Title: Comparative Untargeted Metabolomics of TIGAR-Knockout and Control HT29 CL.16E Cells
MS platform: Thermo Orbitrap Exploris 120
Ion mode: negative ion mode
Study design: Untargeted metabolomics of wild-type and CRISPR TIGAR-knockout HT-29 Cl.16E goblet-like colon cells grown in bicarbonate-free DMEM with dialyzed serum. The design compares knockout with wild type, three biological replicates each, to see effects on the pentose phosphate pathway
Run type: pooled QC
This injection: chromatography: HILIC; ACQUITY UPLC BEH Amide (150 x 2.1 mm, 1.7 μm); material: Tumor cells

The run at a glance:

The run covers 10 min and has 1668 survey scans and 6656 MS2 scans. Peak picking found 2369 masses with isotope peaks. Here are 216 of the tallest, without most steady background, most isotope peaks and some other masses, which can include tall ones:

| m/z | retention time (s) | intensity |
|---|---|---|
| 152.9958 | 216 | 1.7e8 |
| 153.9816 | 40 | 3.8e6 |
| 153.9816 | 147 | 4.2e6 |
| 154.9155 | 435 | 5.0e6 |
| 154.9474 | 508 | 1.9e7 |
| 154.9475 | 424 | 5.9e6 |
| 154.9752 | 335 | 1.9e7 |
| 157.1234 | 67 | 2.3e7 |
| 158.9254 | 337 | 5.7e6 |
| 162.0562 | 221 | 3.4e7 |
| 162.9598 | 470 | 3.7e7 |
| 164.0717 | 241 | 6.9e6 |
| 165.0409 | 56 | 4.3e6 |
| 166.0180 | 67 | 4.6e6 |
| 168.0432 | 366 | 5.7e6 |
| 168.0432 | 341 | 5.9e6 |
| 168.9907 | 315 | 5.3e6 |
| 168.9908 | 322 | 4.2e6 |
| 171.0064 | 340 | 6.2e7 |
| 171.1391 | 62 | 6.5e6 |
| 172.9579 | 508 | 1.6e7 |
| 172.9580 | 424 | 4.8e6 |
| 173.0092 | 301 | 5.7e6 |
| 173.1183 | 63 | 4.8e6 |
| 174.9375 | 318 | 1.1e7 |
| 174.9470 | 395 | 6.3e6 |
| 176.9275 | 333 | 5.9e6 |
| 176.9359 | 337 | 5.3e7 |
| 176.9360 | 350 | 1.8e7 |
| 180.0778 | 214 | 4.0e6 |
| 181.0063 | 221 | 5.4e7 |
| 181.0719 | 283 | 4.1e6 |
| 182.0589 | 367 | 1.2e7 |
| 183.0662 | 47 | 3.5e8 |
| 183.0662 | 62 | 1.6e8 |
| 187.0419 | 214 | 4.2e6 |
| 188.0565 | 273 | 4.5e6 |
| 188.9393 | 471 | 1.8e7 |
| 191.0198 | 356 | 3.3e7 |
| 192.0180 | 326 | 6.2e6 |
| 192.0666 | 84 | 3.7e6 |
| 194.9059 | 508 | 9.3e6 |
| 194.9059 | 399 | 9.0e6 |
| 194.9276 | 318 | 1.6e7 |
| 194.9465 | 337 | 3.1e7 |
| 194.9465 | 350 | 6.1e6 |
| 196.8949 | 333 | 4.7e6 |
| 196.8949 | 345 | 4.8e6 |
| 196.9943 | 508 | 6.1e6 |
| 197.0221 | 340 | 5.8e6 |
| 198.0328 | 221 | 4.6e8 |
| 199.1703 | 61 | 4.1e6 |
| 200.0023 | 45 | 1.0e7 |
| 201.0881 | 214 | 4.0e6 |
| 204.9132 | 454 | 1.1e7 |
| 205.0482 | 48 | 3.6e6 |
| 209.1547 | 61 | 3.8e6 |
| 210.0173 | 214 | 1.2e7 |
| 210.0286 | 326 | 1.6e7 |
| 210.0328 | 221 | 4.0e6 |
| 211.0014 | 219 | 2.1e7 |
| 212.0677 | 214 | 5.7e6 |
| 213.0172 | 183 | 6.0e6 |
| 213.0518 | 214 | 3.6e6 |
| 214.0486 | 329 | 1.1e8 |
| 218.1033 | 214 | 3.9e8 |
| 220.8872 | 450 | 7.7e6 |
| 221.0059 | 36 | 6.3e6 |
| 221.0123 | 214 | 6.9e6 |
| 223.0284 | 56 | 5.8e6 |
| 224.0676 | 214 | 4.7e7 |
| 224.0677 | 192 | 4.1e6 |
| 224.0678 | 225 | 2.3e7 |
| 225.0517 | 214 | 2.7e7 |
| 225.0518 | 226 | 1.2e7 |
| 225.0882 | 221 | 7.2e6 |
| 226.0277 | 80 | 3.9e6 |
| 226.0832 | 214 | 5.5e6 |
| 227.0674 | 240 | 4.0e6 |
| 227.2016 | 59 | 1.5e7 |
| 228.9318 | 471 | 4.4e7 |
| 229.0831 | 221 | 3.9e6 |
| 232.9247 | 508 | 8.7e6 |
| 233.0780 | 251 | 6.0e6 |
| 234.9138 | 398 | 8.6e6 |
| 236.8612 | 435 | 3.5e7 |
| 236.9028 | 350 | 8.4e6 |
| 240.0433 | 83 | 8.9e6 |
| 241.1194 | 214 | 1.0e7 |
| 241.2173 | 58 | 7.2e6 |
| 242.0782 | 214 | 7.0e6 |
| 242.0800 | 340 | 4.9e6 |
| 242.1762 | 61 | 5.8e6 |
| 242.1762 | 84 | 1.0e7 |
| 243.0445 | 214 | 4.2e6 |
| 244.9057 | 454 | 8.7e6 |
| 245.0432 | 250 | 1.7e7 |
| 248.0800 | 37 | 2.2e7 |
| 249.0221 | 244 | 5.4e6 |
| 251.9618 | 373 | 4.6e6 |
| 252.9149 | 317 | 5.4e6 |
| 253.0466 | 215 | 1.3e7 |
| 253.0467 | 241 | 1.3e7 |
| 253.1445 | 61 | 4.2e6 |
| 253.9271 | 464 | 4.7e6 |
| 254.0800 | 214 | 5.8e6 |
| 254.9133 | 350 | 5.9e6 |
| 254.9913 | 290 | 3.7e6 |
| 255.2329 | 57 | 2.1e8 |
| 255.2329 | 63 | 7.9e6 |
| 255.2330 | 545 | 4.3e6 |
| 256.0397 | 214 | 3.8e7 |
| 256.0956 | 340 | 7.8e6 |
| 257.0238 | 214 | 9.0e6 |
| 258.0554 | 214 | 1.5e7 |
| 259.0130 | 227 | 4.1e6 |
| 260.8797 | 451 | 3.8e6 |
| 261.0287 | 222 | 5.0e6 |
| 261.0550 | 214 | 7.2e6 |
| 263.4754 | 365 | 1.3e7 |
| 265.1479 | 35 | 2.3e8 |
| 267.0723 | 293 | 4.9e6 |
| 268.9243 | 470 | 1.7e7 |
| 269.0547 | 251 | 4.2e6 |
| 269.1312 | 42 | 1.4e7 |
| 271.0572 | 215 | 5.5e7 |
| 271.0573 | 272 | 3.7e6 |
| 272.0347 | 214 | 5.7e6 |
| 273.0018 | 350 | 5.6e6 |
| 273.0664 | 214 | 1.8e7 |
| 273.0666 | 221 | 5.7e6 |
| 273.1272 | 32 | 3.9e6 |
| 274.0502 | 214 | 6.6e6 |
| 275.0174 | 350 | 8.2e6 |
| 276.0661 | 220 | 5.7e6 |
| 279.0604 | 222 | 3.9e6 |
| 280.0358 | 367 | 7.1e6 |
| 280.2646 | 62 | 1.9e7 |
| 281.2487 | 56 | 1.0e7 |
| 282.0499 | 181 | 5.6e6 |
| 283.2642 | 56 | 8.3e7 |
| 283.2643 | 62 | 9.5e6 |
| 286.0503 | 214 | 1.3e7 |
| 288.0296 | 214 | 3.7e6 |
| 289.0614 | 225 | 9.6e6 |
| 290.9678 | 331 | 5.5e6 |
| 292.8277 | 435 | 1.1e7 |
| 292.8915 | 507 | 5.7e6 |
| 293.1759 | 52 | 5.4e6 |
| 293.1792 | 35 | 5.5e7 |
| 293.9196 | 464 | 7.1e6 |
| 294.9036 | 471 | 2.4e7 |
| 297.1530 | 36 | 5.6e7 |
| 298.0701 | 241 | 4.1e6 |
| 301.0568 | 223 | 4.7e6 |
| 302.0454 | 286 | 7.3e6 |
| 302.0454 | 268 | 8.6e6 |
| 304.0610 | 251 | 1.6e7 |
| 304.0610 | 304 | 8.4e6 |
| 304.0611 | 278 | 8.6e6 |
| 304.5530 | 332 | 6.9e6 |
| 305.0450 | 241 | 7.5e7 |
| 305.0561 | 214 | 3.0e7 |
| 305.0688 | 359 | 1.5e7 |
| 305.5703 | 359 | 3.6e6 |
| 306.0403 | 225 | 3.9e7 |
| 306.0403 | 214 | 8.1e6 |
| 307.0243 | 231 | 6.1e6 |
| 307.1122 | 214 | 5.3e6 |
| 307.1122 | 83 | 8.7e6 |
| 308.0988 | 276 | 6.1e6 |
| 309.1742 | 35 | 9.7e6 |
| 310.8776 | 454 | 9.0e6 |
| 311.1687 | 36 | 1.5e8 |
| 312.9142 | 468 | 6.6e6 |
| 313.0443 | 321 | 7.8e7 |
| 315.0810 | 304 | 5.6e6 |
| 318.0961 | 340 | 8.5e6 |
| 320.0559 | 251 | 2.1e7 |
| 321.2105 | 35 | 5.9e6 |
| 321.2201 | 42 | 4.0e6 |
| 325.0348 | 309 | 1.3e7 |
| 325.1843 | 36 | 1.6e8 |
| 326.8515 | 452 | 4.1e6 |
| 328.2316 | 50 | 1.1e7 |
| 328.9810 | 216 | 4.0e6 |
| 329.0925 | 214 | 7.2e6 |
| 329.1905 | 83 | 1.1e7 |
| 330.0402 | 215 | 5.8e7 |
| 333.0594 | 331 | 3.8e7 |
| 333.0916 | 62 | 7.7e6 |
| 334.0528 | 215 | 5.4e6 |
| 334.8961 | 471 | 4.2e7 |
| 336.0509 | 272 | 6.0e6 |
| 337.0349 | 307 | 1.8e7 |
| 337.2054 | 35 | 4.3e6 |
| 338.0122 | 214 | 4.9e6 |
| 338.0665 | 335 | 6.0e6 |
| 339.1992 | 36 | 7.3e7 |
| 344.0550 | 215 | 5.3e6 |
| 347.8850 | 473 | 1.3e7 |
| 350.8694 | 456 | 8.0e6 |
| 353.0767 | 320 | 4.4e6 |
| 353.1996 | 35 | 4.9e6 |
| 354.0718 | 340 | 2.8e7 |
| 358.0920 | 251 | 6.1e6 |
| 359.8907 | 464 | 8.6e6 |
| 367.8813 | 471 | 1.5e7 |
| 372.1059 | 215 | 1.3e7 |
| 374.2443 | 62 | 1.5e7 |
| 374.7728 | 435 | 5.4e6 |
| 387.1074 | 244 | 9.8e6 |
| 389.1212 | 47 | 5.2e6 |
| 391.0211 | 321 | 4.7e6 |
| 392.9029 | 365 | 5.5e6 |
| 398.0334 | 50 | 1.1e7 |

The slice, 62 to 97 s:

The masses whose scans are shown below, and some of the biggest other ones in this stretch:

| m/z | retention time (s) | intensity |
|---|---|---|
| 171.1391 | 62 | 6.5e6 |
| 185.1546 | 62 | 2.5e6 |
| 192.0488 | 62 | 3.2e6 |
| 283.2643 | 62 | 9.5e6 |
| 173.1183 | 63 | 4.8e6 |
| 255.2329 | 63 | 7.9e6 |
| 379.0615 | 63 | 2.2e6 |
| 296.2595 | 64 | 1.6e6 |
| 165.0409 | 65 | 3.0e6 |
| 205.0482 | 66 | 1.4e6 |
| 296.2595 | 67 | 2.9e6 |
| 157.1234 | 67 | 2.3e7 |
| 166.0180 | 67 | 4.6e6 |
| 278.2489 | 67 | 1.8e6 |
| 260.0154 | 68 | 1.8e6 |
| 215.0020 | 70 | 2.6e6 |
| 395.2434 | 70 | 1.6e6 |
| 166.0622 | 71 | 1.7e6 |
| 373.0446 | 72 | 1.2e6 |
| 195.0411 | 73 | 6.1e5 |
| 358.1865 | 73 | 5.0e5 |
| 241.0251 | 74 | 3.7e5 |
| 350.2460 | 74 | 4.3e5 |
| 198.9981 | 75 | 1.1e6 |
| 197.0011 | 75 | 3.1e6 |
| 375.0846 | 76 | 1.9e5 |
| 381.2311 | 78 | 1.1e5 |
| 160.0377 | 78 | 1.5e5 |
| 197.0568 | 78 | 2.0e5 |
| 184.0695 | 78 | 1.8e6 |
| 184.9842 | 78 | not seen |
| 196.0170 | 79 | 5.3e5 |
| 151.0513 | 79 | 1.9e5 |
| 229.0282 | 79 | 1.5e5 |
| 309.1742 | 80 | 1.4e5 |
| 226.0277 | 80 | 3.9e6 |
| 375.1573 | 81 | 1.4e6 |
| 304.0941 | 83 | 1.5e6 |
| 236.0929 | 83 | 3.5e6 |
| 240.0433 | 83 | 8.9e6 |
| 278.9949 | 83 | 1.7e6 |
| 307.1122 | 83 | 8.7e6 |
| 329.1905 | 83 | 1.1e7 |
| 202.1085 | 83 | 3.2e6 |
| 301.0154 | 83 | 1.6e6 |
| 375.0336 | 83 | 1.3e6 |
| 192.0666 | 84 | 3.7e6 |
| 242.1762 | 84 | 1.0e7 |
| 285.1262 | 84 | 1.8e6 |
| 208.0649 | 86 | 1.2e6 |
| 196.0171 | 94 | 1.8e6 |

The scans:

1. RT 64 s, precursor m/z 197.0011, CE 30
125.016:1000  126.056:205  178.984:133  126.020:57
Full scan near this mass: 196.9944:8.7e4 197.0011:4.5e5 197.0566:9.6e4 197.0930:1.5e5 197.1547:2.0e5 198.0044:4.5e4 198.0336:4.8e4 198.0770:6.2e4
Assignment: Ion C9H6ClO3-, likely [M-H]- of C9H7ClO3; structure open. (p = 0.95). Likely class: Benzene and substituted derivatives.
Possible structures for C9H7ClO3 [M-H]- (probability):
- 0.06 3-(4-chlorophenyl)-2-oxopropanoic acid, O=C(O)C(=O)Cc1ccc(Cl)cc1
- 0.04 3-(3-chlorophenyl)-2-oxopropanoic acid, O=C(O)C(=O)Cc1cccc(Cl)c1
- 0.90 none of these

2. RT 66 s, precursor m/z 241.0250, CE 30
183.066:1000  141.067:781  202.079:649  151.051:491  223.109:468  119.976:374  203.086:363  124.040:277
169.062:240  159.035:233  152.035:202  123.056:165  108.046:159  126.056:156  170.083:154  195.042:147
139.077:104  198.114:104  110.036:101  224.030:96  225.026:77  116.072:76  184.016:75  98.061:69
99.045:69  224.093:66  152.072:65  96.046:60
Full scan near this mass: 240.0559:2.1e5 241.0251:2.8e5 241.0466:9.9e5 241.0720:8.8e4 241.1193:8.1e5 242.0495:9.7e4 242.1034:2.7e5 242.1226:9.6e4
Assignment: By mass alone: 110.036 C4H4N3O-. The spectrum may be mixed.

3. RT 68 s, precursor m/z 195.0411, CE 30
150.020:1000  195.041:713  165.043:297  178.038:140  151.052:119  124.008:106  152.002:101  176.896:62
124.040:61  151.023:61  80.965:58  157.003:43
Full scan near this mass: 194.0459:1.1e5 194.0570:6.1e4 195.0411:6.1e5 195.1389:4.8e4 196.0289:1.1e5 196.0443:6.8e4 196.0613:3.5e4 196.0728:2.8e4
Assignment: Peaks explained: 151.052 C7H7N2O2-, 150.020 C7H4NO3-, 124.040 C6H6NO2-. Composition C8H7N2O4-; not identified further. (p = 0.99)

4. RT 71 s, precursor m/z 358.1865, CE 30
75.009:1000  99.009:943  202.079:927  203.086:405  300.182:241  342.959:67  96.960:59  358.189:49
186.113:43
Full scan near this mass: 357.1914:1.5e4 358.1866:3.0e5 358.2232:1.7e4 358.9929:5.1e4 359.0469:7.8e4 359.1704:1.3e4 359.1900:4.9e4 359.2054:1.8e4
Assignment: Tentative formulas, best first: C17H28NO7- 0.49. By mass alone: 99.009 C4H3O3-, 75.009 C2H3O3-.

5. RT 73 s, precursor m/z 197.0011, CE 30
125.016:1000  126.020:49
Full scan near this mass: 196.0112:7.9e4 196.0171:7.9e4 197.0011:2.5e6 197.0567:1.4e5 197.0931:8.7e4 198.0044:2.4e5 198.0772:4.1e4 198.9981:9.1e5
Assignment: Ion C9H6ClO3-, likely [M-H]- of C9H7ClO3; structure open. (p = 0.97). Likely class: Benzene and substituted derivatives.
Possible structures for C9H7ClO3 [M-H]- (probability):
- 0.06 3-(4-chlorophenyl)-2-oxopropanoic acid, O=C(O)C(=O)Cc1ccc(Cl)cc1
- 0.04 3-(3-chlorophenyl)-2-oxopropanoic acid, O=C(O)C(=O)Cc1cccc(Cl)c1
- 0.90 none of these

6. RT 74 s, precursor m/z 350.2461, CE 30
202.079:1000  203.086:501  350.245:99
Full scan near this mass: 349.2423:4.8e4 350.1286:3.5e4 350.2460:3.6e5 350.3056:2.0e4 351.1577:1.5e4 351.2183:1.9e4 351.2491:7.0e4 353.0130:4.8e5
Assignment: Best ion formula, uncertain: C18H37ClNO3-. Another ion of the same compound would help confirm this. Much of the strong signal is not assigned to this ion.

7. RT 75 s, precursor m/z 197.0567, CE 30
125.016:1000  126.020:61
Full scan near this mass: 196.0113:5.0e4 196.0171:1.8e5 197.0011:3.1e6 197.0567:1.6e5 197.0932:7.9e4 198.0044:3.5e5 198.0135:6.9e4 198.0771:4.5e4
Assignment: Best ion formula, uncertain: C8H9N2O4-. Another ion of the same compound would help confirm this. Much of the strong signal is not assigned to this ion. The spectrum may be mixed.

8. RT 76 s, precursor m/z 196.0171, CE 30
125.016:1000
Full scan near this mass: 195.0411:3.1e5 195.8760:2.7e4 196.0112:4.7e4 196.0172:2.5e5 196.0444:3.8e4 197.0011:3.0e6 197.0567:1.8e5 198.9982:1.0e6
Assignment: Ion C9H7ClNO2-, likely [M-H]- of C9H8ClNO2; structure open. (p = 0.92).
Possible structures for C9H8ClNO2 [M-H]- (probability):
- 0.11 3-(4-chlorophenyl)-2-iminopropanoic acid, N=C(Cc1ccc(Cl)cc1)C(=O)O
- 0.10 O=C(O)C=NCc1ccc(Cl)cc1 (in silico)
- 0.79 none of these

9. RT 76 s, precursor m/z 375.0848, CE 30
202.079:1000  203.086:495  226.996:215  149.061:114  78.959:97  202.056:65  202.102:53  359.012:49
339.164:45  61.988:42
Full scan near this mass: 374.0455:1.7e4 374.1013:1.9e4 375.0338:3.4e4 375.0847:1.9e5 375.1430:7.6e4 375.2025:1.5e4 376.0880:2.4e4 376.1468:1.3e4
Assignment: Tentative formulas, best first: C18H19N2O3S2- 0.21; C16H20ClO8- 0.19.

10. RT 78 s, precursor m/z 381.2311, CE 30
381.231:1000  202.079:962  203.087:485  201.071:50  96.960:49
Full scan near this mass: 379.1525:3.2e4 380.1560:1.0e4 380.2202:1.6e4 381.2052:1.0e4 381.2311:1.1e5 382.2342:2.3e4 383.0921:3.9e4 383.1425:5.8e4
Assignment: Tentative formulas, best first: C18H37O6S- 0.41.

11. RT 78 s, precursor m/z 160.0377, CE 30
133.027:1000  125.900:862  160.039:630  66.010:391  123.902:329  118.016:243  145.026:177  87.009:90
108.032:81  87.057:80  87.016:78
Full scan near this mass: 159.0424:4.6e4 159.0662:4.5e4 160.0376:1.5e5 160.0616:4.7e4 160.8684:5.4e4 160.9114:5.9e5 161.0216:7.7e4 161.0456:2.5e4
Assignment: Losses from the precursor: HCN to 133.027. By mass alone: 87.009 C3H3O3-.

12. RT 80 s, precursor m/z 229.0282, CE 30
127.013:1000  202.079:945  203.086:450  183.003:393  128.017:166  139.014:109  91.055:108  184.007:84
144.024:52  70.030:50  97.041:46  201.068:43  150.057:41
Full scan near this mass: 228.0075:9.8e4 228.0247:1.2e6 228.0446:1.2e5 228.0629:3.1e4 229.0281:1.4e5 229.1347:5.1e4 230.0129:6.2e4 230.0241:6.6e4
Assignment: By mass alone: 91.055 C7H7-, 70.030 C3H4NO-. The spectrum may be mixed.

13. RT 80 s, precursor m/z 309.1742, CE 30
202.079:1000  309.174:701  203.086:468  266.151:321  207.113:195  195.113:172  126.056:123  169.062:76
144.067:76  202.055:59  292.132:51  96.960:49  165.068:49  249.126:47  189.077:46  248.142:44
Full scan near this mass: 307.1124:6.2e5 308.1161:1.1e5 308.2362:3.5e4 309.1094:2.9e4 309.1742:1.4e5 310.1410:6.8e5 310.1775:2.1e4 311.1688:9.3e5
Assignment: Unassigned.

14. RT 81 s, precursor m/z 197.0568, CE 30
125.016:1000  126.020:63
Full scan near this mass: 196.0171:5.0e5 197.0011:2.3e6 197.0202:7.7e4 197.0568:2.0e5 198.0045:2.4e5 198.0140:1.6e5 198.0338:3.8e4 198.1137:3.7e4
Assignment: Best ion formula, uncertain: C8H9N2O4-. Another ion of the same compound would help confirm this. Much of the strong signal is not assigned to this ion. The spectrum may be mixed.

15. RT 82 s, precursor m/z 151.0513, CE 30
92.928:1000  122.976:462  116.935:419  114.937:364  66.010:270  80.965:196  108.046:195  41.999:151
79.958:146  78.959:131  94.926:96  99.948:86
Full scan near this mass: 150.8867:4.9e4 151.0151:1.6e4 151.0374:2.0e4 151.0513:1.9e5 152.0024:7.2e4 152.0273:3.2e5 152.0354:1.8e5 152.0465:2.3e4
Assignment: Fragments: 108.046 C6H6NO-, 41.999 CNO-. Ion C7H7N2O2-, likely [M-H]- of C7H8N2O2; structure open. Much of the strong signal is not assigned to this ion.

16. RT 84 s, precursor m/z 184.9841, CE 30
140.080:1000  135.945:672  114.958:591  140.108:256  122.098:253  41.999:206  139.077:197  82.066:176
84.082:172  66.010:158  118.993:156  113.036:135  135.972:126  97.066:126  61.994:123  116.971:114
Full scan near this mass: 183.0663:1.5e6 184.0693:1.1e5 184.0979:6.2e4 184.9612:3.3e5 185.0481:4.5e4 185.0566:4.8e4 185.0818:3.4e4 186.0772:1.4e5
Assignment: Not annotated.

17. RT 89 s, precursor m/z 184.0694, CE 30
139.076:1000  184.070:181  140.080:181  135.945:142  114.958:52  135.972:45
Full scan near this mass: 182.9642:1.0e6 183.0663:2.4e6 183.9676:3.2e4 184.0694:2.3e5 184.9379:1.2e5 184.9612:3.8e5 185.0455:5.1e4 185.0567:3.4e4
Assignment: Ion C9H11O4-, likely [M-H]- of C9H12O4; structure open. The selected precursor is its M+1 isotope peak. (p = 0.92)

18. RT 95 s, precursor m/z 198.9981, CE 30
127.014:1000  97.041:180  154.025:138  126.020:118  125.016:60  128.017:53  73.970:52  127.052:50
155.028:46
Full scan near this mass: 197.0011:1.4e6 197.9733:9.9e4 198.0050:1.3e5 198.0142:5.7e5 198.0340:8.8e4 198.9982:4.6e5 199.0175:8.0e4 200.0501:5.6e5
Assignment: Composition C9H6ClO3-; not identified further. The selected precursor is its M+2 isotope peak.

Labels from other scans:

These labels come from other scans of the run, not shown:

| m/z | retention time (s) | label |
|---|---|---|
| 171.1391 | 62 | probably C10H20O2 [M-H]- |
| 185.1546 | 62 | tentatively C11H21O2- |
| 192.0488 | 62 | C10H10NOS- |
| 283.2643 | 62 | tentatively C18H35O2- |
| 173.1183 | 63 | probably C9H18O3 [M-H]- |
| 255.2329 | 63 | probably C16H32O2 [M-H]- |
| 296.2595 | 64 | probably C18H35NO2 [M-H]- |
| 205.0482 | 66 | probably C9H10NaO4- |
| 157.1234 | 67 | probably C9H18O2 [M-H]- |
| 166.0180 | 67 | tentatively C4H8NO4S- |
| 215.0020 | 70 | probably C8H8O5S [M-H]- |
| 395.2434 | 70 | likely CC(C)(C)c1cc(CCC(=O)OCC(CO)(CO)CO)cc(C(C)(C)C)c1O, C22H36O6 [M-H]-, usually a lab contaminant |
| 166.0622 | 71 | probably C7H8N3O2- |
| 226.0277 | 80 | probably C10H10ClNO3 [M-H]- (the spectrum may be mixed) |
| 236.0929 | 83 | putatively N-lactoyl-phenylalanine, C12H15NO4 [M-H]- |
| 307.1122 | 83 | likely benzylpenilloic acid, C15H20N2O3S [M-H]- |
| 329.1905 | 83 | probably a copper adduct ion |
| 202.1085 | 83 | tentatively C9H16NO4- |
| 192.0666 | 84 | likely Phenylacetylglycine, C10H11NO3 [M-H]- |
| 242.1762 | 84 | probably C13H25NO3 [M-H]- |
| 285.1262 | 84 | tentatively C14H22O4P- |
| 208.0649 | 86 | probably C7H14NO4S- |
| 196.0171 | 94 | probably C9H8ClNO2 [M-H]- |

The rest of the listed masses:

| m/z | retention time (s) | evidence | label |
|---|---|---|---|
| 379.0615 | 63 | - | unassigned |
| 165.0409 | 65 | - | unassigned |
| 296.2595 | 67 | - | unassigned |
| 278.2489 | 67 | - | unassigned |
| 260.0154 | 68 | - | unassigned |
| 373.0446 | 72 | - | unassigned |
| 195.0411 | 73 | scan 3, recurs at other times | C8H7N2O4- (perhaps background, or a peak's tail) |
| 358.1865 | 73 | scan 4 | unassigned |
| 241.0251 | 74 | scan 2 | unassigned |
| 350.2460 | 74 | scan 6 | tentatively C18H37ClNO3- (the spectrum may be mixed) |
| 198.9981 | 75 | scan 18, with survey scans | probably an isotope peak of 197.0011 |
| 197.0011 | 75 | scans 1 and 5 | probably C9H7ClO3 [M-H]- |
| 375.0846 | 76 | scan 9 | unassigned |
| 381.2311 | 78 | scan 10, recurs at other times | unassigned (perhaps background, or a peak's tail) |
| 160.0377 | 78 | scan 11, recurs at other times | unassigned (perhaps background, or a peak's tail) |
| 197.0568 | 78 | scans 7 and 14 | tentatively C8H9N2O4- (the spectrum may be mixed) |
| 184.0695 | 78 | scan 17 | perhaps an isotope peak of C9H11O4- |
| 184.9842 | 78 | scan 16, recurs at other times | unassigned (perhaps background, or a peak's tail) |
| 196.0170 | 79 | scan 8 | probably C9H8ClNO2 [M-H]- |
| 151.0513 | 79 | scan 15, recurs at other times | probably C7H8N2O2 [M-H]- (the spectrum may be mixed) (perhaps background, or a peak's tail) |
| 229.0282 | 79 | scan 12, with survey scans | probably an isotope peak of 226.0277 |
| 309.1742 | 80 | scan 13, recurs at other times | unassigned (perhaps background, or a peak's tail) |
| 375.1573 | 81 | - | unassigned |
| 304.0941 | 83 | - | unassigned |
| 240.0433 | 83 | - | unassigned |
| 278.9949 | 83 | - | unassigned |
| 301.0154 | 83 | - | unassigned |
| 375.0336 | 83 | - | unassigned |